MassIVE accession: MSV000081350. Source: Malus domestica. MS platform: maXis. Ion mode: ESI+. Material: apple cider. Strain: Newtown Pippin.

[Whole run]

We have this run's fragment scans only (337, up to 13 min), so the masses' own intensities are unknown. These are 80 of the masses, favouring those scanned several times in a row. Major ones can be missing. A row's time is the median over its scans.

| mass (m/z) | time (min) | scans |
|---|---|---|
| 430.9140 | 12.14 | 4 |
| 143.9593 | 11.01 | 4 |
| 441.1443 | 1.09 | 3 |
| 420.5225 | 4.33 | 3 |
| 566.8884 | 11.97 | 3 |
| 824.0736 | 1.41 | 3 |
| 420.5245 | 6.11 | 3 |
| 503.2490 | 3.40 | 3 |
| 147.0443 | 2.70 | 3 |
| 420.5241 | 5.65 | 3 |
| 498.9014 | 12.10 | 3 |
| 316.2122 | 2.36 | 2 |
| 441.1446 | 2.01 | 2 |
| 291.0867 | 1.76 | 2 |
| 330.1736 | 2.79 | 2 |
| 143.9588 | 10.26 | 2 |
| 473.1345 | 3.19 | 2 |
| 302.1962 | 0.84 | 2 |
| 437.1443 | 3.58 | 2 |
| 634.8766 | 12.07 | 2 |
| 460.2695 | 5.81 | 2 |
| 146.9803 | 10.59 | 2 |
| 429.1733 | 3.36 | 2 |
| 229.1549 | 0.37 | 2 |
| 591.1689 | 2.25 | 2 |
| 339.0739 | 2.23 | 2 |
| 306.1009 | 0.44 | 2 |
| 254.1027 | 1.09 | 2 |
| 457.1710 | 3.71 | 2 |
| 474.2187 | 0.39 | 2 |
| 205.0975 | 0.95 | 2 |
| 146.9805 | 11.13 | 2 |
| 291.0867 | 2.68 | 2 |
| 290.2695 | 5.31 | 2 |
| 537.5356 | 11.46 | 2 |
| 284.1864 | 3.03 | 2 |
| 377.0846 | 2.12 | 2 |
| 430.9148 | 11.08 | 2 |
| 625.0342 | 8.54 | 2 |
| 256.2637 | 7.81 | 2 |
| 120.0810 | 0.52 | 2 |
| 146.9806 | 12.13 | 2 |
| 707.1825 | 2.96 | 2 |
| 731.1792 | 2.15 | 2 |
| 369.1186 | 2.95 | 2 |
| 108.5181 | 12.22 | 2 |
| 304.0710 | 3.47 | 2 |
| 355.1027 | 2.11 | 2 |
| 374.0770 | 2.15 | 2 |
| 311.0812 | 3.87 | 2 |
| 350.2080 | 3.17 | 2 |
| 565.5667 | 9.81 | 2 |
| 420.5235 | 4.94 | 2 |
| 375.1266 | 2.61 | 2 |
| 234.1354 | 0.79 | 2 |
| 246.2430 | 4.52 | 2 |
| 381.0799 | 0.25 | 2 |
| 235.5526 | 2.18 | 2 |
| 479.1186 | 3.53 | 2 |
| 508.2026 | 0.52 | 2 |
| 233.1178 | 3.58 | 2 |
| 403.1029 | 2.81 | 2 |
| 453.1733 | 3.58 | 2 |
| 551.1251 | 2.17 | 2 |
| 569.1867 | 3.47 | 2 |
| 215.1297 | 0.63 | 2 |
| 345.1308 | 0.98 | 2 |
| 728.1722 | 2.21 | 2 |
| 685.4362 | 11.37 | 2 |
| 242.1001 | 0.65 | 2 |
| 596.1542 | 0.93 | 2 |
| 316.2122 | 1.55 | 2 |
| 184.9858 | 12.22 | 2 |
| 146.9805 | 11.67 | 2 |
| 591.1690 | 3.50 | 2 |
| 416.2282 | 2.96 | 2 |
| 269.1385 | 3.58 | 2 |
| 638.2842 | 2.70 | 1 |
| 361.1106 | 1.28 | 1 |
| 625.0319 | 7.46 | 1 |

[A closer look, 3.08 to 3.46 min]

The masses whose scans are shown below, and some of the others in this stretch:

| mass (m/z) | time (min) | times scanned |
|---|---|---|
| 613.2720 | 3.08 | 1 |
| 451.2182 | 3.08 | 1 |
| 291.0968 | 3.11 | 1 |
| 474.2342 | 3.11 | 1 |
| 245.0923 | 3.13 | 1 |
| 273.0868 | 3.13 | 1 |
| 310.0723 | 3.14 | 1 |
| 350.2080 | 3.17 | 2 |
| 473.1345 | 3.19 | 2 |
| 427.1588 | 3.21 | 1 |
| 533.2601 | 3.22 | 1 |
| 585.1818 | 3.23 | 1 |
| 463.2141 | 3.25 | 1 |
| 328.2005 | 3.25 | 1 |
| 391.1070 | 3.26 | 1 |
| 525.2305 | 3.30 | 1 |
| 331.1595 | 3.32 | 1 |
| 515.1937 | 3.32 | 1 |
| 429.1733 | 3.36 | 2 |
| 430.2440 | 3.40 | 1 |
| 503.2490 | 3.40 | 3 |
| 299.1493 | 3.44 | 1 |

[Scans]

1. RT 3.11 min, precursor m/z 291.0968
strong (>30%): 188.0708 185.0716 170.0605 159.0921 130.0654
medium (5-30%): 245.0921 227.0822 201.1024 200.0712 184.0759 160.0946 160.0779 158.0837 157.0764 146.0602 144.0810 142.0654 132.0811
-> Tentatively Malonyltryptophan, O=C(O)CC(=O)NC(Cc1c[nH]c2ccccc12)C(=O)O (C14H14N2O5, [M+H]+). Confidence 0.67. Likely class: Carboxylic acids and derivatives.
Ranked candidates for C14H14N2O5 [M+H]+: 0.67 Malonyltryptophan, O=C(O)CC(=O)NC(Cc1c[nH]c2ccccc12)C(=O)O | 0.33 other
Peak assignments: 130.0654 C9H8N+ | 132.0811 C9H10N+ | 142.0654 C10H8N+ | 144.0810 C10H10N+ | 146.0602 C9H8NO+ | 157.0764 C10H9N2+ | 159.0921 C10H11N2+ | 170.0605 C11H8NO+ | 184.0759 C12H10NO+ | 185.0716 C11H9N2O+ | 188.0708 C11H10NO2+ | 200.0712 C12H10NO2+ (C2H5NO3 lost) | 201.1024 C12H13N2O+ (C2H2O4 lost) | 227.0822 C13H11N2O2+ (CH2O2 + H2O lost) | 245.0921 C13H13N2O3+ (CH2O2 lost)

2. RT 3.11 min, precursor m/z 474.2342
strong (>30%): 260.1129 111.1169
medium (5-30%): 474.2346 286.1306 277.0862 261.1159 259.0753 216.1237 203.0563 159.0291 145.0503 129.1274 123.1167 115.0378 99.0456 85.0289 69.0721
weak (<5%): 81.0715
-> Fragments with one fitting formula: 159.0291 C6H7O5+, 129.1274 C8H17O+, 123.1167 C9H15+, 111.1169 C8H15+, 85.0289 C4H5O2+.

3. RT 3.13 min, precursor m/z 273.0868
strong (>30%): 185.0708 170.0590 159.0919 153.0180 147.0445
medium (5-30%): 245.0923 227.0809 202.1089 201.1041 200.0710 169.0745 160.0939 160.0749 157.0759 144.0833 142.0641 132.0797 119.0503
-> Tentatively Malonyltryptophan, O=C(O)CC(=O)NC(Cc1c[nH]c2ccccc12)C(=O)O or a related isomer (C14H14N2O5, [M+H-H2O]+). Another ion of the same compound would help confirm this. Confidence 0.53.
Peak assignments: 119.0503 C8H7O+ | 147.0445 C9H7O2+ | 153.0180 C7H5O4+ | 157.0759 C10H9N2+ | 159.0919 C10H11N2+ | 185.0708 C11H9N2O+ (C3H4O3 lost) | 200.0710 C12H10NO2+ (C2H3NO2 lost) | 245.0923 C13H13N2O3+ (CO lost)

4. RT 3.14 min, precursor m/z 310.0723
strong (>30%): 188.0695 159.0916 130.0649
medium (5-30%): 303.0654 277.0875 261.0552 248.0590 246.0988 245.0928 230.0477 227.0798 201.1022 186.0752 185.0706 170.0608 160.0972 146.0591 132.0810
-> Probably not a sample metabolite as such: calcium adduct ion, CaC11H16N3O5+. Confidence 0.52.

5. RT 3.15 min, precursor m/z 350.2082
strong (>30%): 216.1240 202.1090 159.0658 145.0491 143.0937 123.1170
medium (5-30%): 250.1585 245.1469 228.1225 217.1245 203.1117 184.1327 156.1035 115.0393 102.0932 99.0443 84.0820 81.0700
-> Ion C18H28N3O4+, likely [M+H]+ of C18H27N3O4; structure open. A better scan would help confirm this. Confidence 0.76.
Peak assignments: 81.0700 C6H9+ | 99.0443 C5H7O2+ | 115.0393 C5H7O3+ | 123.1170 C9H15+ | 145.0491 C6H9O4+ | 159.0658 C7H11O4+ | 184.1327 C10H18NO2+ | 216.1240 C10H18NO4+ | 228.1225 C11H18NO4+

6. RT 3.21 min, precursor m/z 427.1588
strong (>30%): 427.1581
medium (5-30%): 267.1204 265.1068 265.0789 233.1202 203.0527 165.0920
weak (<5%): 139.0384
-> Ion C18H28NaO10+, likely [M+Na]+ of C18H28O10; structure open. A better scan would help confirm this. Confidence 0.89.
Peak assignments: 139.0384 C7H7O3+ | 165.0920 C10H13O2+ | 203.0527 C6H12NaO6+ | 265.1068 C14H17O5+ | 267.1204 C12H20NaO5+ | 427.1581 precursor

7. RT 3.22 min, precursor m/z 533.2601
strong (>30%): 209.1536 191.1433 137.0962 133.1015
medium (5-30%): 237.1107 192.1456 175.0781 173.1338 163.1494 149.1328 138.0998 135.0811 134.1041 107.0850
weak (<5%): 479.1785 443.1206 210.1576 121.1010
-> Tentatively CC1=CC(=O)CC(C)(C)C1C=CC(C)OC1OC(CO)C(O)C(O)C1OC1OC(CO)C(O)C(O)C1O or a related isomer (C25H40O12, [M+H]+). Confidence 0.51. Likely class: Fatty Acyls.
Ranked candidates for C25H40O12 [M+H]+: 0.12 CC1=CC(=O)CC(C)(C)C1C=CC(C)OC1OC(CO)C(O)C(O)C1OC1OC(CO)C(O)C(O)C1O | 0.11 CC1=CC(=O)CC(C)(C)C1C=CC(C)OC1OC(COC2OC(CO)C(O)C(O)C2O)C(O)C(O)C1O | 0.77 other
Peak assignments: 107.0850 C8H11+ | 121.1010 C9H13+ | 133.1015 C10H13+ | 135.0811 C9H11O+ | 137.0962 C9H13O+ | 149.1328 C11H17+ | 163.1494 C12H19+ | 173.1338 C13H17+ | 191.1433 C13H19O+ | 209.1536 C13H21O2+

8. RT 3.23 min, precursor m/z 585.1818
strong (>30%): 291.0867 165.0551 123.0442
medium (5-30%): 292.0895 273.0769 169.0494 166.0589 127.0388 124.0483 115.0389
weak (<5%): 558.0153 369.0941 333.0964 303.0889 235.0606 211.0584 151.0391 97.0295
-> Tentatively 3-hydroxyphloretin 2'-O-xylosylglucoside, O=C(CCc1ccc(O)c(O)c1)c1c(O)cc(O)cc1OC1OC(COC2OCC(O)C(O)C2O)C(O)C(O)C1O or a related isomer (C26H32O15, [M+H]+). Confidence 0.52. Likely class: Flavonoids.
Peak assignments: 97.0295 C5H5O2+ | 115.0389 C5H7O3+ | 123.0442 C7H7O2+ | 127.0388 C6H7O3+ | 165.0551 C9H9O3+ | 169.0494 C8H9O4+ | 273.0769 C15H13O5+ | 291.0867 C15H15O6+ | 333.0964 C17H17O7+

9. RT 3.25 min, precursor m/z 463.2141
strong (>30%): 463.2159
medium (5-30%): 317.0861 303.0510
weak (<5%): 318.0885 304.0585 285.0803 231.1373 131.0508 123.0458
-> Best ion formula, uncertain: C19H36NaO11+. A better scan would help confirm this.

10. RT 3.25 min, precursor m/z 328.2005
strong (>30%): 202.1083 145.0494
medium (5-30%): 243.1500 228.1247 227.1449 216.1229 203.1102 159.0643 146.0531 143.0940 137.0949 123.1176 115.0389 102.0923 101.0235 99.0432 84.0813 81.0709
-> Fragments with one fitting formula: 123.1176 C9H15+, 115.0389 C5H7O3+, 101.0235 C4H5O3+, 84.0813 C5H10N+.

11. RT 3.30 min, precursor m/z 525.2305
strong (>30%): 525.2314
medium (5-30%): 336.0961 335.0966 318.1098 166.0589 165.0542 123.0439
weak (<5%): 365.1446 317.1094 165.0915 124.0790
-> Ion C24H38NaO11+, likely [M+Na]+ of C24H38O11; structure open. A better scan would help confirm this. Confidence 0.91.
Ranked candidates for C24H38O11 [M+Na]+: 0.14 CC1=C(C=CC(C)OC2OC(COC3OCC(O)C(O)C3O)C(O)C(O)C2O)C(C)(C)CC(=O)C1 | 0.04 CC(=O)C=CC1=C(C)CC(OC2OC(COC3OCC(O)(CO)C3O)C(O)C(O)C2O)CC1(C)C | 0.04 CC(=O)C=CC1=C(C)C(OC2OC(COC3OC(CO)C(O)C3O)C(O)C(O)C2O)CCC1(C)C | 0.78 other
Peak assignments: 123.0439 C7H7O2+ | 165.0542 C9H9O3+ | 165.0915 C10H13O2+ | 317.1094 C10H21O11+ | 365.1446 C15H25O10+ | 525.2314 precursor

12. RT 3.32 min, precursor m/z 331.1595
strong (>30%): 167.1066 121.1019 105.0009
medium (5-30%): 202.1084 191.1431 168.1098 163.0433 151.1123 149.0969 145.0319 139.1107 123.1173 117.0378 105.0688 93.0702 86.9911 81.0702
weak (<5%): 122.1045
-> Fragments with one fitting formula: 151.1123 C10H15O+, 149.0969 C10H13O+, 123.1173 C9H15+, 121.1019 C9H13+, 93.0702 C7H9+, 81.0702 C6H9+.

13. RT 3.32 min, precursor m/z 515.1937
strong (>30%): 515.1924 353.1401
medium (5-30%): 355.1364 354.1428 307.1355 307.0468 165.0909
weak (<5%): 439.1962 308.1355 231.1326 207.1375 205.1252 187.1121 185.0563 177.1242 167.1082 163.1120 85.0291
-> Best ion formula, uncertain: C22H36NaO10S+. Confidence 0.64.
Peak assignments: 163.1120 C11H15O+ | 165.0909 C10H13O2+ | 187.1121 C13H15O+ | 307.0468 C9H16NaO8S+ | 307.1355 C15H24NaO3S+ | 353.1401 C16H26NaO5S+ | 515.1924 precursor

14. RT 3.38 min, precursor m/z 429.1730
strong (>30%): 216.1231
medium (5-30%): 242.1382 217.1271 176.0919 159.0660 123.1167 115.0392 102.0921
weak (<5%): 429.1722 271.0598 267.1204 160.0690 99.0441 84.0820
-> Ion formula C18H30NaO10+; adduct and structure open. A better scan would help confirm this. Much of the strong signal is not assigned to this ion.

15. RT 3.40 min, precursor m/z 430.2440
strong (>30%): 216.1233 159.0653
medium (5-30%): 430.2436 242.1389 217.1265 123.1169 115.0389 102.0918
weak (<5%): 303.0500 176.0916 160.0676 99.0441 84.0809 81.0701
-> Likely COC(=O)CCC(=O)OCCN1C(C)(C)CC(OC(=O)CCC(=O)OC)CC1(C)C (C21H35NO8, [M+H]+). Confidence 0.78. Likely class: Carboxylic acids and derivatives.
Ranked candidates for C21H35NO8 [M+H]+: 0.78 COC(=O)CCC(=O)OCCN1C(C)(C)CC(OC(=O)CCC(=O)OC)CC1(C)C | 0.22 other
Peak assignments: 99.0441 C5H7O2+ | 102.0918 C5H12NO+ | 115.0389 C5H7O3+ (*C(=O)CCC(=O)OC) | 123.1169 C9H15+ | 159.0653 C7H11O4+ (*CCOC(=O)CCC(=O)OC) | 216.1233 C10H18NO4+ | 242.1389 C12H20NO4+ | 430.2436 precursor

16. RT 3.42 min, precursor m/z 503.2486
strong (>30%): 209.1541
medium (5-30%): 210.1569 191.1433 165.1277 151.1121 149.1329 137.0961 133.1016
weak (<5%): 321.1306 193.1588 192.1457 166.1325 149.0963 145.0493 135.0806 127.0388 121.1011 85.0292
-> Tentatively CC1=C(C=CC(C)OC2OC(COC3OCC(O)C(O)C3O)C(O)C(O)C2O)C(C)(C)CC(=O)C1 or a related isomer (C24H38O11, [M+H]+). Confidence 0.51. Likely class: Fatty Acyls.
Ranked candidates for C24H38O11 [M+H]+: 0.25 CC1=C(C=CC(C)OC2OC(COC3OCC(O)C(O)C3O)C(O)C(O)C2O)C(C)(C)CC(=O)C1 | 0.07 CC1=CC(=O)CC(C)(C)C1C=CC(C)OC1OC(COC2OC(CO)C(O)C2O)C(O)C(O)C1O | 0.05 CC1=C(C=CC(C)OC2OC(CO)C(O)C(O)C2OC2OCC(O)(CO)C2O)C(C)(C)CC(=O)C1 | 0.03 3-Oxo-alpha-ionol 9-[apiosyl-(1->6)-glucoside], CC1=CC(=O)CC(C)(C)C1C=CC(C)OC1OC(COC2OCC(O)(CO)C2O)C(O)C(O)C1O | 0.60 other
Peak assignments: 133.1016 C10H13+ | 137.0961 C9H13O+ | 145.0493 C6H9O4+ | 149.1329 C11H17+ | 151.1121 C10H15O+ | 165.1277 C11H17O+ | 191.1433 C13H19O+ | 209.1541 C13H21O2+

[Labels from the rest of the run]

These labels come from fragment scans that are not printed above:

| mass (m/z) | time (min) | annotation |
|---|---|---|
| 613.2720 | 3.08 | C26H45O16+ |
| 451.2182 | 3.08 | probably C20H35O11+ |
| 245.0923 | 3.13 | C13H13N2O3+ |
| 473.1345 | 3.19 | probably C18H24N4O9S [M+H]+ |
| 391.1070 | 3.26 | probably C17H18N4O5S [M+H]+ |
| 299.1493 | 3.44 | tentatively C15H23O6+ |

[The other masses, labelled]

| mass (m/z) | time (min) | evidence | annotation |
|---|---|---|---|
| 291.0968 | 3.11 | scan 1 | tentatively Malonyltryptophan, C14H14N2O5 [M+H]+ |
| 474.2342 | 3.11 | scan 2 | unknown |
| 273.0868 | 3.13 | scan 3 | tentatively Malonyltryptophan or an isomer, C14H14N2O5 [M+H-H2O]+ |
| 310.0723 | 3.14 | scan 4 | probably a calcium adduct ion |
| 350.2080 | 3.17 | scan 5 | probably C18H27N3O4 [M+H]+ |
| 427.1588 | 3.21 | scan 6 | probably C18H28O10 [M+Na]+ |
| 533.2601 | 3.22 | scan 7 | tentatively CC1=CC(=O)CC(C)(C)C1C=CC(C)OC1OC(CO)C(O)C(O)C1OC1OC(CO)C(O)C(O)C1O or an isomer, C25H40O12 [M+H]+ |
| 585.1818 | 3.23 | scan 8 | tentatively 3-hydroxyphloretin 2'-O-xylosylglucoside or an isomer, C26H32O15 [M+H]+ |
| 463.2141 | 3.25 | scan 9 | tentatively C19H36NaO11+ |
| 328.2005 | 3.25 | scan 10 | unknown |
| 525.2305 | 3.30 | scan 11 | probably C24H38O11 [M+Na]+ |
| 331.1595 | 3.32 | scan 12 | unknown |
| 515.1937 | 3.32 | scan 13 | tentatively C22H36NaO10S+ |
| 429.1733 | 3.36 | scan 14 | probably C18H30NaO10+ (the spectrum may be mixed) |
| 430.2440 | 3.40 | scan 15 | likely COC(=O)CCC(=O)OCCN1C(C)(C)CC(OC(=O)CCC(=O)OC)CC1(C)C, C21H35NO8 [M+H]+, usually a lab contaminant |
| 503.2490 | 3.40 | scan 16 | tentatively CC1=C(C=CC(C)OC2OC(COC3OCC(O)C(O)C3O)C(O)C(O)C2O)C(C)(C)CC(=O)C1 or an isomer, C24H38O11 [M+H]+ |